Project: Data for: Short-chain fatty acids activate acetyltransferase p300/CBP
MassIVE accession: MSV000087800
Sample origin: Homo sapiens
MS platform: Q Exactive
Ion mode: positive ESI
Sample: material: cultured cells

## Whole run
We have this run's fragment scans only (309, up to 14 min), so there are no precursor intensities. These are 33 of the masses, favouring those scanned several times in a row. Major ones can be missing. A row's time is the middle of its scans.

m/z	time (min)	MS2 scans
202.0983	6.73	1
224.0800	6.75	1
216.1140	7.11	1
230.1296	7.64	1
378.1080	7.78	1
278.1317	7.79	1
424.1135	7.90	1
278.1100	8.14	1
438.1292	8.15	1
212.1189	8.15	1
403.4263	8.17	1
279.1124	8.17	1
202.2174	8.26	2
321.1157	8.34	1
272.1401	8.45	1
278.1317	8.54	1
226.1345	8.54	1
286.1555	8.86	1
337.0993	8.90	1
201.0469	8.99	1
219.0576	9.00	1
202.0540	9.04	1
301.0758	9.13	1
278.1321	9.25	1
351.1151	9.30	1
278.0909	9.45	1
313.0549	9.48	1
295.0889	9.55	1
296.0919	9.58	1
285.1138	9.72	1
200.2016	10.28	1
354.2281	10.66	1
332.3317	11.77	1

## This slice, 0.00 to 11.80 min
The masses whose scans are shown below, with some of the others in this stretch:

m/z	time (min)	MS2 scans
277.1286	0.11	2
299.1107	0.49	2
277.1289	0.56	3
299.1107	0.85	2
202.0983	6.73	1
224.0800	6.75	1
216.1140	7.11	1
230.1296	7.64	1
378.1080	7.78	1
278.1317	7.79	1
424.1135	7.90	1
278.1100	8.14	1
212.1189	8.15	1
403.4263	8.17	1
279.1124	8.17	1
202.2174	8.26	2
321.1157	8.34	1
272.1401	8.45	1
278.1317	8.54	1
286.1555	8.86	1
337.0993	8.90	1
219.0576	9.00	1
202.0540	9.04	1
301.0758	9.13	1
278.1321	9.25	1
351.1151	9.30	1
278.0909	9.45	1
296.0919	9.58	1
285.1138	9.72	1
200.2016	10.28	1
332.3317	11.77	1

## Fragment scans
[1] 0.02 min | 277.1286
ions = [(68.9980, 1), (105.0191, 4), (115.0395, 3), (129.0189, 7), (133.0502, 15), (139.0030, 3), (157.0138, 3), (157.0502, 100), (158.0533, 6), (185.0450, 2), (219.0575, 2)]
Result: [M+H]+, C12H20O7, OC(CC(=O)OCC)(CC(=O)OCC)C(=O)OCC, Triethyl citrate [level 2]. Class: Organic acids and derivatives > Carboxylic acids and derivatives.
Assigned peaks:
  115.0395 C5H7O3+ (C7H14O4 lost)
  105.0191 C3H5O4+ (C9H16O3 lost)
  68.9980 C3HO2+

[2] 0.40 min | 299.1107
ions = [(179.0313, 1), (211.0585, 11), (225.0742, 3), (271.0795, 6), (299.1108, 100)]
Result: Best structure, with high confidence: Triethyl citrate, CCOC(=O)CC(O)(CC(=O)OCC)C(=O)OCC (C12H20O7, [M+Na]+). Estimated probability 0.93. Class: Carboxylic acids and derivatives.
Assigned peaks:
  299.1108 precursor
  271.0795 C10H16NaO7+ (C2H4 lost)
  225.0742 C9H14NaO5+ (C3H6O2 lost)
  211.0585 C8H12NaO5+ (C4H8O2 lost)
Possible structures for C12H20O7 [M+Na]+ (probability):
  Triethyl citrate, CCOC(=O)CC(O)(CC(=O)OCC)C(=O)OCC: 93%
  not listed: 7%

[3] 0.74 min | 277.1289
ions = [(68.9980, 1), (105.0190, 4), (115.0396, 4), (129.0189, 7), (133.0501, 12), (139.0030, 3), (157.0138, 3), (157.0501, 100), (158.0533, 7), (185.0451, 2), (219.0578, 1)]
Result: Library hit: Triethyl citrate; C12H20O7; [M+H]+; CCOC(=O)CC(O)(CC(=O)OCC)C(=O)OCC. Compound class: Organic acids and derivatives > Carboxylic acids and derivatives.
Assigned peaks:
  115.0396 C5H7O3+ (C7H14O4 lost)
  105.0190 C3H5O4+ (C9H16O3 lost)
  68.9980 C3HO2+

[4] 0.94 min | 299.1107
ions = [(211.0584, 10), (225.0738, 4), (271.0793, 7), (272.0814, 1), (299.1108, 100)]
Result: Best structure, with high confidence: Triethyl citrate, CCOC(=O)CC(O)(CC(=O)OCC)C(=O)OCC (C12H20O7, [M+Na]+). Estimated probability 0.93. Class: Carboxylic acids and derivatives.
Assigned peaks:
  299.1108 precursor
  271.0793 C10H16NaO7+ (C2H4 lost)
  225.0738 C9H14NaO5+ (C3H6O2 lost)
  211.0584 C8H12NaO5+ (C4H8O2 lost)
Possible structures for C12H20O7 [M+Na]+ (probability):
  Triethyl citrate, CCOC(=O)CC(O)(CC(=O)OCC)C(=O)OCC: 93%
  not listed: 7%

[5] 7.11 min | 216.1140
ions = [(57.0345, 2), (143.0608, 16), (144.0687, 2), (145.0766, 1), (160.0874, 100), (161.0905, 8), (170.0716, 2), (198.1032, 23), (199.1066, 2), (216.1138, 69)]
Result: C12H14N3O+; most likely C12H13N3O as [M+H]+. No structure assigned. Estimated probability 1.00. Class: Quinolines and derivatives.
Assigned peaks:
  216.1138 precursor
  198.1032 C12H12N3+ (H2O lost)
  160.0874 C9H10N3+ (C3H4O lost)
  143.0608 C9H7N2+ (C3H7NO lost)
Possible structures for C12H13N3O [M+H]+ (probability):
  CCC(=O)NNc1ccc2ccccc2n1 (in silico): 19%
  not listed: 81%

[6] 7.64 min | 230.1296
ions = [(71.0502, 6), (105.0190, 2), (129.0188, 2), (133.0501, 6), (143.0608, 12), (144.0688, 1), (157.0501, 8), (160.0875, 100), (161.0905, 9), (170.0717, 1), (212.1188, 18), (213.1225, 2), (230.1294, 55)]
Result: C13H16N3O+; most likely C13H15N3O as [M+H]+. No structure assigned. Estimated probability 0.99.
Assigned peaks:
  230.1294 precursor
  212.1188 C13H14N3+ (H2O lost)
  160.0875 C9H10N3+ (C4H6O lost)
  143.0608 C9H7N2+ (C4H9NO lost)
  71.0502 C4H7O+ (C9H9N3 lost)
Possible structures for C13H15N3O [M+H]+ (probability):
  CCCC(=O)NNc1ccc2ccccc2n1 (in silico): 9%
  CC(C)C(=O)NNc1ccc2ccccc2n1 (in silico): 4%
  not listed: 87%

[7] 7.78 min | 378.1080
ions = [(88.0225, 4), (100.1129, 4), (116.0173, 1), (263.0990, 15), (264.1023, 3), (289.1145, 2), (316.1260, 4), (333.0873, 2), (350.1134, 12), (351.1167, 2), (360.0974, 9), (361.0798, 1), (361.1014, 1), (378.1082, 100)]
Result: Ion formula probably C21H17FN3OS+. Estimated probability 0.73.
Assigned peaks:
  378.1082 precursor
  360.0974 C21H15FN3S+ (H2O lost)
  350.1134 C20H17FN3S+ (CO lost)
  333.0873 C20H14FN2S+ (CH3NO lost)
  316.1260 C20H15FN3+ (CH2OS lost)
  289.1145 C19H14FN2+ (C2H3NOS lost)
  263.0990 C17H12FN2+ (C4H5NOS lost)
  116.0173 C4H6NOS+
  88.0225 C3H6NS+

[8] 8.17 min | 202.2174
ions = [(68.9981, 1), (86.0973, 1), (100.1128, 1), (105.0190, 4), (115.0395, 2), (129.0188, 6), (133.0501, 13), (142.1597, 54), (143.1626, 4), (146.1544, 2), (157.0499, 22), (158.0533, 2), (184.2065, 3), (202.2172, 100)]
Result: C12H28NO+; most likely C12H27NO as [M+H]+. No structure assigned. Estimated probability 0.90.
Assigned peaks:
  202.2172 precursor
  184.2065 C12H26N+ (H2O lost)
  142.1597 C9H20N+ (C3H8O lost)
Possible structures for C12H27NO [M+H]+ (probability):
  4-(dibutylamino)butan-2-ol, CCCCN(CCCC)CCC(C)O (in silico): 15%
  1-(dibutylamino)butan-2-ol, CCCCN(CCCC)CC(O)CC: 5%
  not listed: 80%

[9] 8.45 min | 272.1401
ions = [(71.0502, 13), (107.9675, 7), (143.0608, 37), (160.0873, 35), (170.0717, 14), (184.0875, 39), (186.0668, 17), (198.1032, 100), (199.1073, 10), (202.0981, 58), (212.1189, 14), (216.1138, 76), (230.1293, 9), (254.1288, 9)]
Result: C15H18N3O2+; most likely C15H17N3O2 as [M+H]+. No structure assigned. Estimated probability 0.74.
Assigned peaks:
  230.1293 C13H16N3O+ (C2H2O lost)
  216.1138 C12H14N3O+ (C3H4O lost)
  212.1189 C13H14N3+ (C2H4O2 lost)
  202.0981 C11H12N3O+ (C4H6O lost)
  198.1032 C12H12N3+ (C3H6O2 lost)
  186.0668 C10H8N3O+ (C5H10O lost)
  184.0875 C11H10N3+ (C4H8O2 lost)
  170.0717 C10H8N3+ (C5H10O2 lost)
  160.0873 C9H10N3+ (C6H8O2 lost)
  143.0608 C9H7N2+ (C6H11NO2 lost)
  71.0502 C4H7O+

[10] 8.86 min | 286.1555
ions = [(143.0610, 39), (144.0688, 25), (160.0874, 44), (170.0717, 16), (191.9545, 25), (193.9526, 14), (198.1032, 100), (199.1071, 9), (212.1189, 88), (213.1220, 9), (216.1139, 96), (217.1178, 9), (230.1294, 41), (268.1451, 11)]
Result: Formula only (level 4): C16H19N3O2, [M+H]+.
Assigned peaks:
  268.1451 C16H18N3O+ (H2O lost)
  230.1294 C13H16N3O+ (C3H4O lost)
  216.1139 C12H14N3O+ (C4H6O lost)
  212.1189 C13H14N3+ (C3H6O2 lost)
  198.1032 C12H12N3+ (C4H8O2 lost)
  170.0717 C10H8N3+ (C6H12O2 lost)
  160.0874 C9H10N3+ (C7H10O2 lost)
  144.0688 C9H8N2+•
  143.0610 C9H7N2+ (C7H13NO2 lost)

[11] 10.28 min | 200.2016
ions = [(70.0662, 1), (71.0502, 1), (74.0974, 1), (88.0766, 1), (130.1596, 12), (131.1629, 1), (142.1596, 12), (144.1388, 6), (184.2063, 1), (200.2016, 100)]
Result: C12H26NO+; most likely C12H25NO as [M+H]+. No structure assigned. Estimated probability 0.98.
Assigned peaks:
  200.2016 precursor
  144.1388 C8H18NO+ (C4H8 lost)
  142.1596 C9H20N+ (C3H6O lost)
  130.1596 C8H20N+ (C4H6O lost)
  88.0766 C4H10NO+ (C8H16 lost)
  74.0974 C4H12N+ (C8H14O lost)
  71.0502 C4H7O+ (C8H19N lost)
  70.0662 C4H8N+ (C8H18O lost)
Possible structures for C12H25NO [M+H]+ (probability):
  N,N-dibutylbutanamide, CCCCN(CCCC)C(=O)CCC: 17%
  4-(dibutylamino)butanal, CCCCN(CCCC)CCCC=O: 7%
  not listed: 76%

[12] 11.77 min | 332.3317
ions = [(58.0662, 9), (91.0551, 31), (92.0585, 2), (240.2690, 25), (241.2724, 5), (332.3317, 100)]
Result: [M]+ of C23H42N: Benzyl-dimethyl-tetradecylammonium, CCCCCCCCCCCCCC[N+](C)(C)Cc1ccccc1, or an isomer much like it. Estimated probability 0.97. Class: Benzene and substituted derivatives.
Assigned peaks:
  332.3317 precursor
  240.2690 C16H34N+ (C7H8 lost)
  91.0551 C7H7+
  58.0662 C3H8N+

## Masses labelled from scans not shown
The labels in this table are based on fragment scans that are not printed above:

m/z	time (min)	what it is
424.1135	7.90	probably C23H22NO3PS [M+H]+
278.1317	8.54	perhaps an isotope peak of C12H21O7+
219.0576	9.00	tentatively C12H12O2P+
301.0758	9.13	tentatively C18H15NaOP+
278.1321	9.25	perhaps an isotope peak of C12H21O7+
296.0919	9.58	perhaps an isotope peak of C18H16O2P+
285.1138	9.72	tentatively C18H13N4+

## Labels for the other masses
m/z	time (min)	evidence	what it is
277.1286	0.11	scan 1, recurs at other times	putatively Triethyl citrate, C12H20O7 [M+H]+, usually a lab contaminant (perhaps background, or a peak's tail)
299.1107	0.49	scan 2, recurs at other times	Triethyl citrate, C12H20O7 [M+Na]+, usually a lab contaminant (perhaps background, or a peak's tail)
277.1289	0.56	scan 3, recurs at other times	putatively Triethyl citrate, C12H20O7 [M+H]+, usually a lab contaminant (perhaps background, or a peak's tail)
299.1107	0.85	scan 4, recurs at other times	Triethyl citrate, C12H20O7 [M+Na]+, usually a lab contaminant (perhaps background, or a peak's tail)
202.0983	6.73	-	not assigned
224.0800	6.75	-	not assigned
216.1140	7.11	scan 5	probably C12H13N3O [M+H]+
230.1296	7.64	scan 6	probably C13H15N3O [M+H]+
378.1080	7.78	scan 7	tentatively C21H17FN3OS+
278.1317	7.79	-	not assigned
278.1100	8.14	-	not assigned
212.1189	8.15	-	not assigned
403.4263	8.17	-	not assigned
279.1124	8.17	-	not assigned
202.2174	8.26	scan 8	probably C12H27NO [M+H]+
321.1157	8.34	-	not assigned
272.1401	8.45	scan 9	probably C15H17N3O2 [M+H]+
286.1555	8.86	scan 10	probably C16H19N3O2 [M+H]+
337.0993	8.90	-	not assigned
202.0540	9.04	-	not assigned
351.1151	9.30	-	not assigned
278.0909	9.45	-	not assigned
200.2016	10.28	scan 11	probably C12H25NO [M+H]+
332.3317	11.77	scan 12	Benzyl-dimethyl-tetradecylammonium or an isomer, C23H42N [M]+, usually a lab contaminant